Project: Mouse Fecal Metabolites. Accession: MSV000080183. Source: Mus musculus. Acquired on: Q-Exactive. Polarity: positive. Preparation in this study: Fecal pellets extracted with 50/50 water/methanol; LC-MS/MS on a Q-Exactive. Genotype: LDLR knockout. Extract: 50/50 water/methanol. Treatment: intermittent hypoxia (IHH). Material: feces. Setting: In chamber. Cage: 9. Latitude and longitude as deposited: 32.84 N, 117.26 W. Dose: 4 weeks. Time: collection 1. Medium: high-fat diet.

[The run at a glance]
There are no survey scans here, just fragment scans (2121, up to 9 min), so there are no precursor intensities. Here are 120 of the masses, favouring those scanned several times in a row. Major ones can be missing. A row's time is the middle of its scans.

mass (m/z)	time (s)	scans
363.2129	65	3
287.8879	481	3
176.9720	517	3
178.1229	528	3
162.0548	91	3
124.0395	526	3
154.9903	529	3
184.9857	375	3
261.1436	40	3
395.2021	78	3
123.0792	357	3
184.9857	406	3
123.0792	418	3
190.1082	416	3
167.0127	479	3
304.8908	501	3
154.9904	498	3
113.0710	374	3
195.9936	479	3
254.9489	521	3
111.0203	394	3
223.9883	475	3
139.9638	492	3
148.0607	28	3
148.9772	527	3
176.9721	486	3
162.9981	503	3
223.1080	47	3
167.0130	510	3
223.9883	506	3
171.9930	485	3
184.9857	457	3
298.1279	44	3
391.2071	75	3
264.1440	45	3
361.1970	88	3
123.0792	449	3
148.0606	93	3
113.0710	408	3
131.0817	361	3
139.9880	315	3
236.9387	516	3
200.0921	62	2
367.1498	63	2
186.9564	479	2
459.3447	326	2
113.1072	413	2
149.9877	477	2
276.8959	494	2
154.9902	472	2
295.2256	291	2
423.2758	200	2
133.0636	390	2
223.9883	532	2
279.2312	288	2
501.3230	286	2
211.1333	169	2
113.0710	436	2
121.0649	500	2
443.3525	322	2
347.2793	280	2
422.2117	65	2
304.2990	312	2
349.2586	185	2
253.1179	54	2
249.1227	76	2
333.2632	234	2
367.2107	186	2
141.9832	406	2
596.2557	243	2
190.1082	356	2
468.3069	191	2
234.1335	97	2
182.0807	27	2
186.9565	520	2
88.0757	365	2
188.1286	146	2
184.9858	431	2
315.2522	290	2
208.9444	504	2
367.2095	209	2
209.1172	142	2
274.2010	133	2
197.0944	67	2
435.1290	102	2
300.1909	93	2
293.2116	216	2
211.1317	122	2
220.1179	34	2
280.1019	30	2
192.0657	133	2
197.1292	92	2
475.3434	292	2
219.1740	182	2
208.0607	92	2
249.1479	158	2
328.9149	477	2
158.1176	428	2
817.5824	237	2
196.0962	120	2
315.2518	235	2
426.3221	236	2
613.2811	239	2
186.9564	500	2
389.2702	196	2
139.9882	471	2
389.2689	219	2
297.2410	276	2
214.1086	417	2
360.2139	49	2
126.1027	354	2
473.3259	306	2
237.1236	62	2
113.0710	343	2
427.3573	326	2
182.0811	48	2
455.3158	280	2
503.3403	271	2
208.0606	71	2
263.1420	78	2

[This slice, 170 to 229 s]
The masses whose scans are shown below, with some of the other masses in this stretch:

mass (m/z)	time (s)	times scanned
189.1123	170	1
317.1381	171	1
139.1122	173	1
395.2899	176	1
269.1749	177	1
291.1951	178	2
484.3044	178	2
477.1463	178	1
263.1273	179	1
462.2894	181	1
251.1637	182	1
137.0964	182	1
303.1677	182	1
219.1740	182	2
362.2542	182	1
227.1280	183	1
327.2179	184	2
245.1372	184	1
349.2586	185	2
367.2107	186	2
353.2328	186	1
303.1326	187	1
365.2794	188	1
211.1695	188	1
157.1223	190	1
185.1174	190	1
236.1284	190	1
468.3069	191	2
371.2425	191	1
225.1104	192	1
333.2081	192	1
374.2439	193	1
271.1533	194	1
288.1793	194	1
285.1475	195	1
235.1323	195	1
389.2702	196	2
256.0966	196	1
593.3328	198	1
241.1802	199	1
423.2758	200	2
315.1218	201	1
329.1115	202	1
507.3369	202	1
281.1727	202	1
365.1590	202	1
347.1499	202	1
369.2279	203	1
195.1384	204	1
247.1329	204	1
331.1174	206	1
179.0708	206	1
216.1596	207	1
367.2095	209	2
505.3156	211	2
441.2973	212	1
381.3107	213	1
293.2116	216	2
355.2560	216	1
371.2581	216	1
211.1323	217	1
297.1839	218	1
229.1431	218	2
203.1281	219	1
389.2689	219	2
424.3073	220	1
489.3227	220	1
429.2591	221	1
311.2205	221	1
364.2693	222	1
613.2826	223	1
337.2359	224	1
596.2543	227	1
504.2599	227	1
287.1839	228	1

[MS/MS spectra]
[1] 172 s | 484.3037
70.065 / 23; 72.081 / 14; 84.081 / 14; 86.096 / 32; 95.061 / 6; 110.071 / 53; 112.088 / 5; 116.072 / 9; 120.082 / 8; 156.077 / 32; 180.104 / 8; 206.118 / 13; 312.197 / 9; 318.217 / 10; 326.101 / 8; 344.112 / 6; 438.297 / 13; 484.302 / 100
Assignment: Losses from the precursor: CH2O2 to 438.297. Low-mass fragments fit 95.061 C5H7N2+, 86.096 C5H12N+, 84.081 C5H10N+, 72.081 C4H10N+, 70.065 C4H8N+. Commonly read as 86.096 (leucine or isoleucine immonium), 84.081 (lysine or pipecolate immonium), 70.065 (proline immonium), though other structures fit.

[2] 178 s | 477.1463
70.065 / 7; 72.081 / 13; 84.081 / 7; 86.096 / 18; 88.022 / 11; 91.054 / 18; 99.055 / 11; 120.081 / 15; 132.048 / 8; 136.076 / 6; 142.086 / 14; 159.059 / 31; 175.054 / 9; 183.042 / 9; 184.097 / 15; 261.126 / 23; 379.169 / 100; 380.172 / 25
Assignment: Ion C19H30N2O8PS+, likely [M+H]+ of C19H29N2O8PS; structure open. (p = 0.97). Class: Carboxylic acids and derivatives.
Structure candidates for C19H29N2O8PS [M+H]+, most likely first:
- CC(C)(COP(=O)(O)O)C(O)C(=O)NCCC(=O)NCCSC(=O)Cc1ccccc1 (in silico) 0.22
- none of these 0.78
Assigned peaks:
- m/z 70.065 C4H8N+
- m/z 72.081 C4H10N+
- m/z 84.081 C5H10N+
- m/z 86.096 C5H12N+
- m/z 88.022 C3H6NS+
- m/z 91.054 C7H7+
- m/z 99.055 C4H7N2O+
- m/z 120.081 C8H10N+
- m/z 132.048 C5H10NOS+
- m/z 136.076 C8H10NO+
- m/z 142.086 C7H12NO2+
- m/z 159.059 C6H11N2OS+
- m/z 183.042 C5H12O5P+
- m/z 184.097 C9H14NO3+
- m/z 379.169 C19H27N2O4S+ loss of H3PO4

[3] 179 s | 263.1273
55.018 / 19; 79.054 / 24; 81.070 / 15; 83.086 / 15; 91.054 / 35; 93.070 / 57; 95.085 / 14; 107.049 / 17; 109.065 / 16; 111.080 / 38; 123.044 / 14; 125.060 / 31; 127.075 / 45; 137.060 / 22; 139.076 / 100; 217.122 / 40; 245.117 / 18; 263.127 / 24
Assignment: Composition C15H19O4+; not identified further. (p = 1.00).
Assigned peaks:
- m/z 55.018 C3H3O+
- m/z 79.054 C6H7+
- m/z 81.070 C6H9+
- m/z 83.086 C6H11+
- m/z 91.054 C7H7+
- m/z 93.070 C7H9+
- m/z 95.085 C7H11+
- m/z 107.049 C7H7O+
- m/z 109.065 C7H9O+
- m/z 111.080 C7H11O+
- m/z 123.044 C7H7O2+
- m/z 125.060 C7H9O2+
- m/z 127.075 C7H11O2+
- m/z 137.060 C8H9O2+
- m/z 139.076 C8H11O2+
- m/z 217.122 C14H17O2+ loss of CH2O2
- m/z 245.117 C15H17O3+ loss of H2O
- m/z 263.127 precursor

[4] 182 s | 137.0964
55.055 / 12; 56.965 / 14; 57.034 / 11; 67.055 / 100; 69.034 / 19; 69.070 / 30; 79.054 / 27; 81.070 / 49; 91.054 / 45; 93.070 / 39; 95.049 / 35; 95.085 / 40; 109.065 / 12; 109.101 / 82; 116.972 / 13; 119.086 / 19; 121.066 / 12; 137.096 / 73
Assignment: Composition C9H13O+; not identified further. (p = 1.00).
Assigned peaks:
- m/z 55.055 C4H7+ loss of C5H6O
- m/z 57.034 C3H5O+ loss of C6H8
- m/z 67.055 C5H7+ loss of C4H6O
- m/z 69.034 C4H5O+ loss of C5H8
- m/z 69.070 C5H9+ loss of C4H4O
- m/z 79.054 C6H7+ loss of C3H6O
- m/z 81.070 C6H9+ loss of C3H4O
- m/z 91.054 C7H7+ loss of C2H6O
- m/z 93.070 C7H9+ loss of C2H4O
- m/z 95.049 C6H7O+ loss of C3H6
- m/z 95.085 C7H11+ loss of C2H2O
- m/z 109.065 C7H9O+ loss of C2H4
- m/z 109.101 C8H13+ loss of CO
- m/z 119.086 C9H11+ loss of H2O
- m/z 137.096 precursor

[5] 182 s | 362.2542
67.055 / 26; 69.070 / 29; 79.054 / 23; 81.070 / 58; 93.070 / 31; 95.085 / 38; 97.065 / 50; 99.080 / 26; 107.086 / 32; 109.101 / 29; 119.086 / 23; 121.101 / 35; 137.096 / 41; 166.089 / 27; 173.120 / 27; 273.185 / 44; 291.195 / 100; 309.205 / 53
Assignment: Composition C18H36NO6+; not identified further. (p = 0.98).
Assigned peaks:
- m/z 67.055 C5H7+
- m/z 69.070 C5H9+
- m/z 79.054 C6H7+
- m/z 81.070 C6H9+
- m/z 93.070 C7H9+
- m/z 95.085 C7H11+
- m/z 97.065 C6H9O+
- m/z 99.080 C6H11O+
- m/z 107.086 C8H11+
- m/z 109.101 C8H13+
- m/z 119.086 C9H11+
- m/z 137.096 C9H13O+
- m/z 273.185 C18H25O2+
- m/z 291.195 C18H27O3+
- m/z 309.205 C18H29O4+ loss of 2 H2O + NH3

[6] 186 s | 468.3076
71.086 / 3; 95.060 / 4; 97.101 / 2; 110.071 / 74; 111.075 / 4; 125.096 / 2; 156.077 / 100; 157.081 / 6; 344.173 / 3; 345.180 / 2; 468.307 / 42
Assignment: Ion C24H42N3O6+, likely [M+H]+ of C24H41N3O6; structure open. (p = 0.96). Class: Carboxylic acids and derivatives.
Assigned peaks:
- m/z 95.060 C5H7N2+
- m/z 110.071 C5H8N3+
- m/z 156.077 C6H10N3O2+
- m/z 468.307 precursor

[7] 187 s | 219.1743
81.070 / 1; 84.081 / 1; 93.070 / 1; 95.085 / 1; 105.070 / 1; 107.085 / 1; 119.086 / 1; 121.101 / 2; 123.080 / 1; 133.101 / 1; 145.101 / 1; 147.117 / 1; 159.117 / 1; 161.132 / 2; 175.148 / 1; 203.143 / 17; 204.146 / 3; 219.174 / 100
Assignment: Composition C15H23O+; not identified further. (p = 1.00).
Assigned peaks:
- m/z 81.070 C6H9+
- m/z 93.070 C7H9+
- m/z 95.085 C7H11+
- m/z 105.070 C8H9+
- m/z 107.085 C8H11+
- m/z 119.086 C9H11+
- m/z 123.080 C8H11O+ loss of C7H12
- m/z 133.101 C10H13+ loss of C5H10O
- m/z 145.101 C11H13+ loss of C4H10O
- m/z 147.117 C11H15+ loss of C4H8O
- m/z 159.117 C12H15+ loss of C3H8O
- m/z 161.132 C12H17+ loss of C3H6O
- m/z 175.148 C13H19+ loss of C2H4O
- m/z 203.143 C14H19O+ loss of CH4
- m/z 219.174 precursor

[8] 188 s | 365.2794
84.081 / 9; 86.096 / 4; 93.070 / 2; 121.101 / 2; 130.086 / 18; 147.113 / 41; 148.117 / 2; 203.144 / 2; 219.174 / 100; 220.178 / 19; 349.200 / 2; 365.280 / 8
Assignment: Ion C21H37N2O3+, likely [M+H]+ of C21H36N2O3; structure open. (p = 0.98). Class: Carboxylic acids and derivatives.
Structure candidates for C21H36N2O3 [M+H]+, most likely first:
- CC(C)(C)c1cc(CNCCCCC(N)C(=O)O)cc(C(C)(C)C)c1O (in silico) 0.20
- none of these 0.80
Assigned peaks:
- m/z 84.081 C5H10N+
- m/z 86.096 C5H12N+
- m/z 130.086 C6H12NO2+
- m/z 147.113 C6H15N2O2+
- m/z 219.174 C15H23O+
- m/z 365.280 precursor

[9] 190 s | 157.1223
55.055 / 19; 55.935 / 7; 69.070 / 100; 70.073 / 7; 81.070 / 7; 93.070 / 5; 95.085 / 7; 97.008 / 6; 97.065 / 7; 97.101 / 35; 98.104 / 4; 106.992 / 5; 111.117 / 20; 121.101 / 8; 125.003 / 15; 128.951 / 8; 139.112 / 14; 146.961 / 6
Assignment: Composition C9H17O2+; not identified further. (p = 1.00). Class: Lactones.
Assigned peaks:
- m/z 55.055 C4H7+
- m/z 69.070 C5H9+ loss of C4H8O2
- m/z 81.070 C6H9+ loss of C3H8O2
- m/z 93.070 C7H9+
- m/z 95.085 C7H11+ loss of C2H6O2
- m/z 97.065 C6H9O+ loss of C3H8O
- m/z 97.101 C7H13+ loss of C2H4O2
- m/z 111.117 C8H15+ loss of CH2O2
- m/z 139.112 C9H15O+ loss of H2O

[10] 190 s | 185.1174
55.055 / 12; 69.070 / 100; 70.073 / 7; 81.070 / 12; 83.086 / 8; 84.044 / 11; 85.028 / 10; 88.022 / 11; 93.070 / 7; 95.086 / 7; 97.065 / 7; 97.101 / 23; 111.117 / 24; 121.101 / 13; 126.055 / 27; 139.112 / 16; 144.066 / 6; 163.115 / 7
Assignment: Composition C10H17O3+; not identified further. (p = 1.00).
Assigned peaks:
- m/z 55.055 C4H7+
- m/z 69.070 C5H9+
- m/z 81.070 C6H9+
- m/z 83.086 C6H11+
- m/z 85.028 C4H5O2+
- m/z 93.070 C7H9+ loss of C3H8O3
- m/z 95.086 C7H11+ loss of C3H6O3
- m/z 97.065 C6H9O+ loss of C4H8O2
- m/z 97.101 C7H13+ loss of C3H4O3
- m/z 111.117 C8H15+ loss of C2H2O3
- m/z 139.112 C9H15O+ loss of CH2O2

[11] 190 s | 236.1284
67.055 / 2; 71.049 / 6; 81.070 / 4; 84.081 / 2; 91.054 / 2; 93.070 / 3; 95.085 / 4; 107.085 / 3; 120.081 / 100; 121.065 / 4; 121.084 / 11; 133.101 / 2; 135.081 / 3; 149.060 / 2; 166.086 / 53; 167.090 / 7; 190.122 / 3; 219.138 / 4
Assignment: [M+H]+ of Phe-C4:0 (C13H17NO3); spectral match. C(CC)C(=O)NC(Cc1ccccc1)C(=O)O.
Assigned peaks:
- m/z 67.055 C5H7+
- m/z 71.049 C4H7O+ from *C(=O)CCC
- m/z 81.070 C6H9+
- m/z 91.054 C7H7+ benzyl/tropylium
- m/z 93.070 C7H9+ from *Cc1ccccc1
- m/z 95.085 C7H11+
- m/z 107.085 C8H11+
- m/z 120.081 C8H10N+ phenylalanine immonium
- m/z 121.065 C8H9O+
- m/z 133.101 C10H13+
- m/z 135.081 C9H11O+
- m/z 149.060 C9H9O2+ from *C(Cc1ccccc1)C(=O)O
- m/z 166.086 C9H12NO2+ from *NC(Cc1ccccc1)C(=O)O
- m/z 190.122 C12H16NO+ loss of CH2O2

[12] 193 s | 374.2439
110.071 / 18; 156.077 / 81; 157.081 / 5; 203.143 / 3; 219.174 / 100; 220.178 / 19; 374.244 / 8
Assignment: Ion C21H32N3O3+, likely [M+H]+ of C21H31N3O3; structure open. (p = 0.98). Class: Carboxylic acids and derivatives.
Structure candidates for C21H31N3O3 [M+H]+, most likely first:
- CC(C)(C)c1cc(CNC(Cc2cnc[nH]2)C(=O)O)cc(C(C)(C)C)c1O (in silico) 0.20
- none of these 0.80
Assigned peaks:
- m/z 110.071 C5H8N3+
- m/z 156.077 C6H10N3O2+
- m/z 219.174 C15H23O+
- m/z 374.244 precursor

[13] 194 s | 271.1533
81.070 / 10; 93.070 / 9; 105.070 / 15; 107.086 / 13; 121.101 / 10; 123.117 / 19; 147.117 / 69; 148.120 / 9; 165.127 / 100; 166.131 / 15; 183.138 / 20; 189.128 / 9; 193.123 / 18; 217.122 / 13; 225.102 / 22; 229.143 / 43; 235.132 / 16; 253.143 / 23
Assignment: Ion C14H23O5+, likely [M+H]+ of C14H22O5; structure open. (p = 0.92).
Assigned peaks:
- m/z 81.070 C6H9+
- m/z 93.070 C7H9+
- m/z 105.070 C8H9+
- m/z 107.086 C8H11+
- m/z 123.117 C9H15+
- m/z 147.117 C11H15+
- m/z 165.127 C11H17O+
- m/z 183.138 C11H19O2+ loss of C3H4O3
- m/z 189.128 C13H17O+
- m/z 193.123 C12H17O2+ loss of C2H6O3
- m/z 217.122 C14H17O2+ loss of 3 H2O
- m/z 229.143 C12H21O4+ loss of C2H2O
- m/z 235.132 C14H19O3+ loss of 2 H2O
- m/z 253.143 C14H21O4+ loss of H2O

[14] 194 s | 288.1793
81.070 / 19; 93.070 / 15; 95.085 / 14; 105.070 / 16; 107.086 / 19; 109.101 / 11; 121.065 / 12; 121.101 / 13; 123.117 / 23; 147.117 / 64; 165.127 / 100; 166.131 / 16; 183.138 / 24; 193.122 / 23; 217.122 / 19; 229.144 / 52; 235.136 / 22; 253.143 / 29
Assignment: Appears at about the same time as scan 13, and together they fit one molecule, C14H22O5, as [M+H]+ there and [M+NH4]+ here. So this ion is probably C14H26NO5+.
Assigned peaks:
- m/z 81.070 C6H9+
- m/z 93.070 C7H9+
- m/z 95.085 C7H11+
- m/z 105.070 C8H9+
- m/z 107.086 C8H11+
- m/z 109.101 C8H13+
- m/z 121.065 C8H9O+
- m/z 123.117 C9H15+
- m/z 147.117 C11H15+
- m/z 165.127 C11H17O+
- m/z 183.138 C11H19O2+
- m/z 193.122 C12H17O2+
- m/z 217.122 C14H17O2+
- m/z 229.144 C12H21O4+ loss of C2H5NO
- m/z 253.143 C14H21O4+ loss of H2O + NH3

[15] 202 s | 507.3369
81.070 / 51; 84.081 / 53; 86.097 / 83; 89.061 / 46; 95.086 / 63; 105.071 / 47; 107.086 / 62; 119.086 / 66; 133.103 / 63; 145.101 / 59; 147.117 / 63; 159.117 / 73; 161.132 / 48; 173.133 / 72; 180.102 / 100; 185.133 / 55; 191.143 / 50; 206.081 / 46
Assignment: Low-mass fragments fit 173.133 C13H17+, 161.132 C12H17+, 159.117 C12H15+, 147.117 C11H15+, 145.101 C11H13+, 119.086 C9H11+, 107.086 C8H11+, 105.071 C8H9+, 95.086 C7H11+, 89.061 C4H9O2+, 86.097 C5H12N+, 84.081 C5H10N+, 81.070 C6H9+. Commonly read as 89.061 (polyethylene glycol unit), 86.097 (leucine or isoleucine immonium), 84.081 (lysine or pipecolate immonium), though other structures fit.

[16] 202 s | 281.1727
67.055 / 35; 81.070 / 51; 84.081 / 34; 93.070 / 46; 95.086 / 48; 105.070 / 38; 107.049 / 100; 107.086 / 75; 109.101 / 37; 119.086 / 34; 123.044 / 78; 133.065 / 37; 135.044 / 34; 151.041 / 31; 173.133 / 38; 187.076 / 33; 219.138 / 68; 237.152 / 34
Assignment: Low-mass fragments fit 173.133 C13H17+, 119.086 C9H11+, 109.101 C8H13+, 107.086 C8H11+, 105.070 C8H9+, 95.086 C7H11+, 93.070 C7H9+, 84.081 C5H10N+, 81.070 C6H9+, 67.055 C5H7+. Commonly read as 84.081 (lysine or pipecolate immonium), though other structures fit.

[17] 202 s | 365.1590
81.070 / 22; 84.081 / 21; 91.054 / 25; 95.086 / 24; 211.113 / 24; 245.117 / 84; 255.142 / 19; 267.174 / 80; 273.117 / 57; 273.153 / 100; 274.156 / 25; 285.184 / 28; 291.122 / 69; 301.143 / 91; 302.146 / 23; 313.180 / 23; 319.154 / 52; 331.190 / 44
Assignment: Losses from the precursor: CH2O2 to 319.154, CH2O2 + H2O to 301.143. Low-mass fragments fit 95.086 C7H11+, 91.054 C7H7+, 84.081 C5H10N+, 81.070 C6H9+. Commonly read as 91.054 (benzyl or tropylium), 84.081 (lysine or pipecolate immonium), though other structures fit.

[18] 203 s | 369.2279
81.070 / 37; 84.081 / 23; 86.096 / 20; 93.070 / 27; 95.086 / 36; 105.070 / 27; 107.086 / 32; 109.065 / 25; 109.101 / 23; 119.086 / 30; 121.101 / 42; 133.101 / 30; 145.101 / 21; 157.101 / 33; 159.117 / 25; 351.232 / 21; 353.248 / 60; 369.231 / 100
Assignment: Low-mass fragments fit 159.117 C12H15+, 157.101 C12H13+, 145.101 C11H13+, 133.101 C10H13+, 119.086 C9H11+, 109.101 C8H13+, 107.086 C8H11+, 105.070 C8H9+, 95.086 C7H11+, 93.070 C7H9+, 86.096 C5H12N+, 84.081 C5H10N+, 81.070 C6H9+. Commonly read as 86.096 (leucine or isoleucine immonium), 84.081 (lysine or pipecolate immonium), though other structures fit.

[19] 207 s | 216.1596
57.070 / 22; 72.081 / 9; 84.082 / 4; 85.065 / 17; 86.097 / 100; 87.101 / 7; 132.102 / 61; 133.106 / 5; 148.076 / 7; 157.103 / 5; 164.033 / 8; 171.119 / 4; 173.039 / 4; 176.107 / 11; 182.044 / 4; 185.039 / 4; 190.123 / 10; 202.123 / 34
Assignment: Ion C11H22NO3+, likely [M+H]+ of C11H21NO3; structure open. (p = 0.93). Class: Carboxylic acids and derivatives. A better scan would help confirm this.
Assigned peaks:
- m/z 57.070 C4H9+
- m/z 72.081 C4H10N+
- m/z 84.082 C5H10N+
- m/z 85.065 C5H9O+
- m/z 86.097 C5H12N+
- m/z 132.102 C6H14NO2+ loss of C5H8O

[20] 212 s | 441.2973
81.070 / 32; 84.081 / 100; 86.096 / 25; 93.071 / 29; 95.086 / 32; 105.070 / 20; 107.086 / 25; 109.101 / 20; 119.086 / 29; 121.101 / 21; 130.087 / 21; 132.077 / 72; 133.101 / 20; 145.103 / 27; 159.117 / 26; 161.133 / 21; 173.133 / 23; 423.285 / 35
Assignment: Candidate ion formulas, none certain: C23H41N2O6+, score 0.43. Low-mass fragments fit 173.133 C13H17+, 161.133 C12H17+, 159.117 C12H15+, 133.101 C10H13+, 119.086 C9H11+, 109.101 C8H13+, 107.086 C8H11+, 105.070 C8H9+, 95.086 C7H11+, 93.071 C7H9+, 86.096 C5H12N+, 84.081 C5H10N+, 81.070 C6H9+. Commonly read as 86.096 (leucine or isoleucine immonium), 84.081 (lysine or pipecolate immonium), though other structures fit.

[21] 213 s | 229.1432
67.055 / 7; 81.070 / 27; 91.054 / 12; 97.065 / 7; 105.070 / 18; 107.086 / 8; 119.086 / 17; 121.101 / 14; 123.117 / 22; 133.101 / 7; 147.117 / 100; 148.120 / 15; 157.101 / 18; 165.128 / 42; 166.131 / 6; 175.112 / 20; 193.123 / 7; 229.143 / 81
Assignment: Composition C12H21O4+; not identified further. (p = 1.00).
Assigned peaks:
- m/z 67.055 C5H7+
- m/z 81.070 C6H9+
- m/z 91.054 C7H7+
- m/z 97.065 C6H9O+
- m/z 105.070 C8H9+
- m/z 107.086 C8H11+
- m/z 119.086 C9H11+
- m/z 123.117 C9H15+
- m/z 133.101 C10H13+
- m/z 147.117 C11H15+
- m/z 157.101 C12H13+
- m/z 165.128 C11H17O+ loss of CH2O2 + H2O
- m/z 175.112 C12H15O+ loss of 3 H2O
- m/z 193.123 C12H17O2+ loss of 2 H2O
- m/z 229.143 precursor

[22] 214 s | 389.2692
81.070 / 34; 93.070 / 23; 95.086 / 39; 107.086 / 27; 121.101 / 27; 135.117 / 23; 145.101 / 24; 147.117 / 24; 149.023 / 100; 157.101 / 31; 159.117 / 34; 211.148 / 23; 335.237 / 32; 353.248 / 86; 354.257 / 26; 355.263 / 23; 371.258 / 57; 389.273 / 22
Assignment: Composition C24H37O4+; not identified further. (p = 1.00). Class: Steroids and steroid derivatives.
Assigned peaks:
- m/z 81.070 C6H9+
- m/z 93.070 C7H9+
- m/z 95.086 C7H11+
- m/z 107.086 C8H11+
- m/z 135.117 C10H15+
- m/z 145.101 C11H13+
- m/z 147.117 C11H15+
- m/z 149.023 C8H5O3+
- m/z 157.101 C12H13+
- m/z 159.117 C12H15+
- m/z 211.148 C16H19+
- m/z 335.237 C24H31O+ loss of 3 H2O
- m/z 353.248 C24H33O2+ loss of 2 H2O
- m/z 371.258 C24H35O3+ loss of H2O
- m/z 389.273 precursor

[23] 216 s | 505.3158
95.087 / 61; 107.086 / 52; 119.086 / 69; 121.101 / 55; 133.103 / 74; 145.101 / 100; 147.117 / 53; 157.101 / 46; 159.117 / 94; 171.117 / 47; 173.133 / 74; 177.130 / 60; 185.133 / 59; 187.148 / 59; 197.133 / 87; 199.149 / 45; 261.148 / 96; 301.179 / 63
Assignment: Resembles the [M+H]+ spectrum of Platicodigenin (CC1(C)CCC2(C(=O)O)C(O)CC3(C)C(=CCC4C5(C)CC(O)C(O)C(CO)(CO)C5CCC43C)C2C1, m/z 521.3473); the precursor differs by -CH4. That gives C29H44O7 ([M+H]+). The formula is firmer than the structure.
Assigned peaks:
- m/z 95.087 C7H11+
- m/z 107.086 C8H11+
- m/z 119.086 C9H11+
- m/z 145.101 C11H13+
- m/z 147.117 C11H15+
- m/z 157.101 C12H13+
- m/z 159.117 C12H15+
- m/z 171.117 C13H15+
- m/z 173.133 C13H17+
- m/z 185.133 C14H17+
- m/z 187.148 C14H19+
- m/z 197.133 C15H17+
- m/z 199.149 C15H19+

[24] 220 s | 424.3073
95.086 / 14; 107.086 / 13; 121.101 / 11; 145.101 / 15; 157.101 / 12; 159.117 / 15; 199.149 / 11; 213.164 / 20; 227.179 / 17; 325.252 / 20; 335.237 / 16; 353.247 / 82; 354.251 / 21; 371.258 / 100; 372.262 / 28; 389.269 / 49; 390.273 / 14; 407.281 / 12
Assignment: [M+NH4]+ of C24H38O5; probably 3-alpha-7-beta-12-keto, CC(CCC(=O)O)C1CCC2C3C(O)CC4CC(O)CCC4(C)C3CC(=O)C12C or a near isomer. (p = 0.85). Class: Steroids and steroid derivatives.
Structure candidates for C24H38O5 [M+NH4]+, most likely first:
- 3-alpha-7-beta-12-keto, CC(CCC(=O)O)C1CCC2C3C(O)CC4CC(O)CCC4(C)C3CC(=O)C12C 0.47
- CC(CCC(=O)O)C1CCC2C3C(=O)C(O)C4CC(O)CCC4(C)C3CCC12C 0.05
- 3alpha,12beta-Dihydroxy-11-oxo-5beta-cholan-24-oic Acid, CC(CCC(=O)O)C1CCC2C3CCC4CC(O)CCC4(C)C3C(=O)C(O)C12C 0.04
- CC(CCC(=O)O)C1CCC2C3OC(=O)CC4CC(O)CCC4(C)C3CCC12C 0.03
- CC(CCC(=O)O)C1CC(=O)C2C3CCC4CC(O)CCC4(C)C3CC(O)C12C 0.03
- none of these 0.38
Assigned peaks:
- m/z 95.086 C7H11+
- m/z 107.086 C8H11+
- m/z 145.101 C11H13+
- m/z 157.101 C12H13+
- m/z 159.117 C12H15+
- m/z 199.149 C15H19+
- m/z 213.164 C16H21+
- m/z 227.179 C17H23+
- m/z 325.252 C23H33O+
- m/z 335.237 C24H31O+
- m/z 353.247 C24H33O2+
- m/z 371.258 C24H35O3+ loss of 2 H2O + NH3
- m/z 389.269 C24H37O4+ loss of H2O + NH3
- m/z 407.281 C24H39O5+ loss of NH3

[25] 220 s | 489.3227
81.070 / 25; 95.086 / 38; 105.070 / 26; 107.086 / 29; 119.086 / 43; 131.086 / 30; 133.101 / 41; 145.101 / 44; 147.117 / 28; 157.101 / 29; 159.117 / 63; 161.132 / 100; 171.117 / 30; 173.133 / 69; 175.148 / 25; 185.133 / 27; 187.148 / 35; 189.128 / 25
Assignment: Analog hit: Arjungenin | CC1(C)CCC2(C(=O)O)CCC3(C)C(=CCC4C5(C)CC(O)C(O)C(C)(CO)C5CCC43C)C2C1O | [M+H-H2O]+ | delta +1.9793 | +O -CH2. That gives C29H45O6+. Treat the relationship as a lead only.
Assigned peaks:
- m/z 95.086 C7H11+
- m/z 105.070 C8H9+
- m/z 119.086 C9H11+
- m/z 131.086 C10H11+
- m/z 133.101 C10H13+
- m/z 145.101 C11H13+
- m/z 147.117 C11H15+
- m/z 157.101 C12H13+
- m/z 159.117 C12H15+
- m/z 161.132 C12H17+
- m/z 171.117 C13H15+
- m/z 173.133 C13H17+
- m/z 175.148 C13H19+
- m/z 185.133 C14H17+
- m/z 187.148 C14H19+
- m/z 189.128 C13H17O+

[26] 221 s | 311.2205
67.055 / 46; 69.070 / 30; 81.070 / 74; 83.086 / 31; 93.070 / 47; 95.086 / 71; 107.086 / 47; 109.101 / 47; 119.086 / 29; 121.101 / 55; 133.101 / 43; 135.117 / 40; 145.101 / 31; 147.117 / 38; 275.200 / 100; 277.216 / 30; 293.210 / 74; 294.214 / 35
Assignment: Composition C18H31O4+; not identified further. (p = 1.00).
Assigned peaks:
- m/z 67.055 C5H7+
- m/z 69.070 C5H9+
- m/z 81.070 C6H9+
- m/z 83.086 C6H11+
- m/z 93.070 C7H9+
- m/z 95.086 C7H11+
- m/z 107.086 C8H11+
- m/z 109.101 C8H13+
- m/z 119.086 C9H11+
- m/z 133.101 C10H13+
- m/z 135.117 C10H15+
- m/z 145.101 C11H13+
- m/z 147.117 C11H15+
- m/z 275.200 C18H27O2+ loss of 2 H2O
- m/z 293.210 C18H29O3+ loss of H2O

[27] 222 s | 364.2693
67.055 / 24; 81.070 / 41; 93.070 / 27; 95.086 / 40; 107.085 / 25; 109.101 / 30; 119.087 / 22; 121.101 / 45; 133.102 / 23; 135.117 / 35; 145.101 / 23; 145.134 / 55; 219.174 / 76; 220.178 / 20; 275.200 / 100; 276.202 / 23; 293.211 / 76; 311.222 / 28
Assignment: Best ion formula, uncertain: C18H38NO6+. (p = 0.58).
Structure candidates for C18H34O6 [M+NH4]+, most likely first:
- Phloionic acid, O=C(O)CCCCCCCC(O)C(O)CCCCCCCC(=O)O 0.43
- none of these 0.57
Assigned peaks:
- m/z 67.055 C5H7+
- m/z 81.070 C6H9+
- m/z 93.070 C7H9+
- m/z 95.086 C7H11+
- m/z 107.085 C8H11+
- m/z 109.101 C8H13+
- m/z 133.102 C10H13+
- m/z 135.117 C10H15+
- m/z 145.101 C11H13+
- m/z 219.174 C15H23O+
- m/z 275.200 C18H27O2+
- m/z 293.211 C18H29O3+
- m/z 311.222 C18H31O4+ loss of 2 H2O + NH3

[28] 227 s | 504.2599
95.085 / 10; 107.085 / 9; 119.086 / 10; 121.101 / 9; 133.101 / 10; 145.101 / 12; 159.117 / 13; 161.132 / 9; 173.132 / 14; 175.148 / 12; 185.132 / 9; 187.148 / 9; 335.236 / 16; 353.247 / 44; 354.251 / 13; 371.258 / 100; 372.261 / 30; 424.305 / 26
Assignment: Composition C24H42NO8S+; not identified further.

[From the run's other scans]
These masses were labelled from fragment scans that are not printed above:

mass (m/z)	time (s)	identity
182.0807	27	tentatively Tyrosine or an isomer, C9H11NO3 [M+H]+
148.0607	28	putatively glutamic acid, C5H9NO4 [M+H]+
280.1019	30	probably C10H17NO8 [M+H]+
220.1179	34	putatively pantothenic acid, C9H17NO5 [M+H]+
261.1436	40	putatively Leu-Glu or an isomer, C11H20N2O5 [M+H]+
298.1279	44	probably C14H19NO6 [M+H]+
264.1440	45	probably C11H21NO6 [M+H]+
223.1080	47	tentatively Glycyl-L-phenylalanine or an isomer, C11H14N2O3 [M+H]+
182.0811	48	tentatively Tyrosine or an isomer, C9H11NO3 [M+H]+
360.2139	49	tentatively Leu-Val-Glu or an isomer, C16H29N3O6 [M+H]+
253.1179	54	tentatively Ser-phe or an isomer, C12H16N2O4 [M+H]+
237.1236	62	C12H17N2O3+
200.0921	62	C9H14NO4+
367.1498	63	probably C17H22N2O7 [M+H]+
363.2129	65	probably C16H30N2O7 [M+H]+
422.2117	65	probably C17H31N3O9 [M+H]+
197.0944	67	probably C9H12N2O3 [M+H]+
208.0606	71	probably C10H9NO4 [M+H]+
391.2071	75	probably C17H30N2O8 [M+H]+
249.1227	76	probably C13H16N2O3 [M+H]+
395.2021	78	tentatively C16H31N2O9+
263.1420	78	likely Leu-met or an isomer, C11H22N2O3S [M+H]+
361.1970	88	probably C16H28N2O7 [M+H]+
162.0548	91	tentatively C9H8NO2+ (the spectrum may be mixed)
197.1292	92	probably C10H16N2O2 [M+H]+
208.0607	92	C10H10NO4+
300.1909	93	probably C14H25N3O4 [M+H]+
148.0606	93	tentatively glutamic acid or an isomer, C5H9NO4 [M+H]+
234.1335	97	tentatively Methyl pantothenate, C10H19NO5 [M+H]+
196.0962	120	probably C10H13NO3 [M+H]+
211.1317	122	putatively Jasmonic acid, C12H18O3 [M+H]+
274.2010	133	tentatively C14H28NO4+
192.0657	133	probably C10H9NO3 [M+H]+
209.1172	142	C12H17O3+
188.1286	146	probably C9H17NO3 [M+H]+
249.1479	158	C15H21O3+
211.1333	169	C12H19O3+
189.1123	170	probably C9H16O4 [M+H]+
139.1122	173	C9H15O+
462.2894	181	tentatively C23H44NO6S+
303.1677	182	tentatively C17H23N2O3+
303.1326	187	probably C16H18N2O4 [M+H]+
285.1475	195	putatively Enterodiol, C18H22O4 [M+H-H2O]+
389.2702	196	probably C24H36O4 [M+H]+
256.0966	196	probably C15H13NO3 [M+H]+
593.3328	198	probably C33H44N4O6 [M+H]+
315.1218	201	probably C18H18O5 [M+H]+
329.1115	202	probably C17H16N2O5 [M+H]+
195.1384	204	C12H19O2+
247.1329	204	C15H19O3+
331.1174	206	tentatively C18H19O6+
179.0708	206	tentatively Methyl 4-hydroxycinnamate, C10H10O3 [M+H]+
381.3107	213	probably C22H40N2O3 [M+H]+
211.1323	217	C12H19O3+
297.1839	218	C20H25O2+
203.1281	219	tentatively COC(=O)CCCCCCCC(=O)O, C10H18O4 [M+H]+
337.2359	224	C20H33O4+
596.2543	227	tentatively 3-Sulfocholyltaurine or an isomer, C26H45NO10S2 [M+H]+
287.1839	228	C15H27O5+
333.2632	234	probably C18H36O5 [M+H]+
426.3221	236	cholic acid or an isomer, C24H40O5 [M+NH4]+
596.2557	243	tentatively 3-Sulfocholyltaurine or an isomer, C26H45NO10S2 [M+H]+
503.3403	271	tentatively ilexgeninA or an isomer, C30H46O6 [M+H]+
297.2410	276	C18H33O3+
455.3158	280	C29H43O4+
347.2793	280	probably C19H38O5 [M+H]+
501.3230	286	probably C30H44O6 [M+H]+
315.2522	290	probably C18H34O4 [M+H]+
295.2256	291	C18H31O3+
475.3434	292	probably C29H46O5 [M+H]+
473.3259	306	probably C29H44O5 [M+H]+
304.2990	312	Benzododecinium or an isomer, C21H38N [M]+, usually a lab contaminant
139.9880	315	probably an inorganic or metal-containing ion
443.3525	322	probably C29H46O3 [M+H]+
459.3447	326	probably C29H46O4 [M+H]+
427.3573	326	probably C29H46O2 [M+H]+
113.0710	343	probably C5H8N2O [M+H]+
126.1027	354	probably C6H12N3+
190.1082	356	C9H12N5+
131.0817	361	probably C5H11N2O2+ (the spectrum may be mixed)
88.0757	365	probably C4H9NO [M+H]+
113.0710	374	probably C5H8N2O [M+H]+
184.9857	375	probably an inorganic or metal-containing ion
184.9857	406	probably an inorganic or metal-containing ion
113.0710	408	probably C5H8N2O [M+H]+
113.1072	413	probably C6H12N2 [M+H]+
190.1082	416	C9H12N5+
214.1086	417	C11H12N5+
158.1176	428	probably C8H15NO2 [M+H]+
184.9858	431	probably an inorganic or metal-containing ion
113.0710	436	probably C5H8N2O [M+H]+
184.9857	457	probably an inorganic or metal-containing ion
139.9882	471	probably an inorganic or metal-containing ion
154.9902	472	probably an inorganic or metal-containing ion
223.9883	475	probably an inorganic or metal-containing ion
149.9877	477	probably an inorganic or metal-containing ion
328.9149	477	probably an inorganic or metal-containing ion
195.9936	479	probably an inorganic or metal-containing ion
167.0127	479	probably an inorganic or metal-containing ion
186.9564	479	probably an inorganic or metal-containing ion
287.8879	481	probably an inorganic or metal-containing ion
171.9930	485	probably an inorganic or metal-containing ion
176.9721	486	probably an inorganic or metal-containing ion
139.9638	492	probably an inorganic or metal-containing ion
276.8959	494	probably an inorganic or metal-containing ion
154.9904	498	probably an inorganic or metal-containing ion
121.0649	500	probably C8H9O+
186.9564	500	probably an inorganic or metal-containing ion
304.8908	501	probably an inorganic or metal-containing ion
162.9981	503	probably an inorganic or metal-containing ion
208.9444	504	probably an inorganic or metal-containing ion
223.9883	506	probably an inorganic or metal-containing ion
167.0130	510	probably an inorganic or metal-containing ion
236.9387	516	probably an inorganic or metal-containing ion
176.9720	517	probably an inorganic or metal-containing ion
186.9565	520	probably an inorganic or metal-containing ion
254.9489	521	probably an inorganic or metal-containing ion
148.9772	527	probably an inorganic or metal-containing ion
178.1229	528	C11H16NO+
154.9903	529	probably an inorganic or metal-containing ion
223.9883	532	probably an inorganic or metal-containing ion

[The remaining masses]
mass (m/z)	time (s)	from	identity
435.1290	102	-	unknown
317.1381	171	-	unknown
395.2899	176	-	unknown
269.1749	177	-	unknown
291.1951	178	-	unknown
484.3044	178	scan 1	unknown
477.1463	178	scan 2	probably C19H29N2O8PS [M+H]+
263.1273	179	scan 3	C15H19O4+
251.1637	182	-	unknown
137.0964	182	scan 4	C9H13O+
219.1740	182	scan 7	C15H23O+
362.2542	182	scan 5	C18H36NO6+
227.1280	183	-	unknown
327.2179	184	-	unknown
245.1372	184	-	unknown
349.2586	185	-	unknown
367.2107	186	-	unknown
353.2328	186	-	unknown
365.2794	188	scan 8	probably C21H36N2O3 [M+H]+
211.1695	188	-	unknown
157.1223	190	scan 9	C9H17O2+
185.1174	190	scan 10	C10H17O3+
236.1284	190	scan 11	putatively Phe-C4:0, C13H17NO3 [M+H]+
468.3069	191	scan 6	probably C24H41N3O6 [M+H]+
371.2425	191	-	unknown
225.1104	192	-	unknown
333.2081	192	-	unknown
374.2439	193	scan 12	probably C21H31N3O3 [M+H]+
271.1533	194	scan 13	probably C14H22O5 [M+H]+
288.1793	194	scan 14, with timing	probably [M+NH4]+ of the molecule that gives 271.1533 (C14H22O5)
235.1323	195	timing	probably [M+H-2H2O]+ of the molecule that gives 271.1533 (C14H22O5)
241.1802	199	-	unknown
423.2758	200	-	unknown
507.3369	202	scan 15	unknown
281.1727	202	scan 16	unknown
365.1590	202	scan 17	unknown
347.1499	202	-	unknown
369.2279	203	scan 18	unknown
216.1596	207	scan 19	probably C11H21NO3 [M+H]+
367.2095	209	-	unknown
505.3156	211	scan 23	probably C29H44O7 [M+H]+
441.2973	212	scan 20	unknown
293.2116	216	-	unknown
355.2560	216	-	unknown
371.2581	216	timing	probably [M+H-2H2O]+ of the molecule that gives 424.3073 (likely 3-alpha-7-beta-12-keto or an isomer)
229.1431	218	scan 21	C12H21O4+
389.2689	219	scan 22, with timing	probably [M+H-H2O]+ of the molecule that gives 424.3073 (likely 3-alpha-7-beta-12-keto or an isomer)
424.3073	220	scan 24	likely 3-alpha-7-beta-12-keto or an isomer, C24H38O5 [M+NH4]+
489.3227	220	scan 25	C29H45O6+
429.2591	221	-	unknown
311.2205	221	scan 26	C18H31O4+
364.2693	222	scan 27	tentatively C18H38NO6+
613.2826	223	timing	probably [M+NH4]+ of the molecule that gives 596.2543 (tentatively 3-Sulfocholyltaurine or an isomer)
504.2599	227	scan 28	probably C24H42NO8S+
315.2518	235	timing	probably [M+H-H2O]+ of the molecule that gives 333.2632 (C18H36O5)
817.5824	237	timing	probably [2M+H]+ of the molecule that gives 426.3221 (cholic acid or an isomer)
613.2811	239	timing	probably [M+NH4]+ of the molecule that gives 596.2557 (tentatively 3-Sulfocholyltaurine or an isomer)
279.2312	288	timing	probably [M+H-2H2O]+ of the molecule that gives 315.2522 (C18H34O4)
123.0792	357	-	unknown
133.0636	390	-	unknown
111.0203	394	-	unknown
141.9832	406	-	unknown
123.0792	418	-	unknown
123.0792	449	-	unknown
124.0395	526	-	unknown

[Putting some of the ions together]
- At 194 s, 3 masses probably come from one molecule, C14H22O5: 271.1533 [M+H]+, 288.1793 [M+NH4]+ and 235.1323 [M+H-2H2O]+.
- At 220 s, 3 masses probably come from one molecule, likely 3-alpha-7-beta-12-keto or an isomer (C24H38O5): 424.3073 [M+NH4]+, 389.2689 [M+H-H2O]+ and 371.2581 [M+H-2H2O]+.
- At 227 s, 2 masses probably come from one molecule, tentatively 3-Sulfocholyltaurine or an isomer (C26H45NO10S2): 596.2543 [M+H]+ and 613.2826 [M+NH4]+.
- At 234 s, 2 masses probably come from one molecule, C18H36O5: 333.2632 [M+H]+ and 315.2518 [M+H-H2O]+.
- At 236 s, 2 masses probably come from one molecule, cholic acid or an isomer (C24H40O5): 426.3221 [M+NH4]+ and 817.5824 [2M+H]+.
- At 243 s, 2 masses probably come from one molecule, tentatively 3-Sulfocholyltaurine or an isomer (C26H45NO10S2): 596.2557 [M+H]+ and 613.2811 [M+NH4]+.
- At 290 s, 2 masses probably come from one molecule, C18H34O4: 315.2522 [M+H]+ and 279.2312 [M+H-2H2O]+.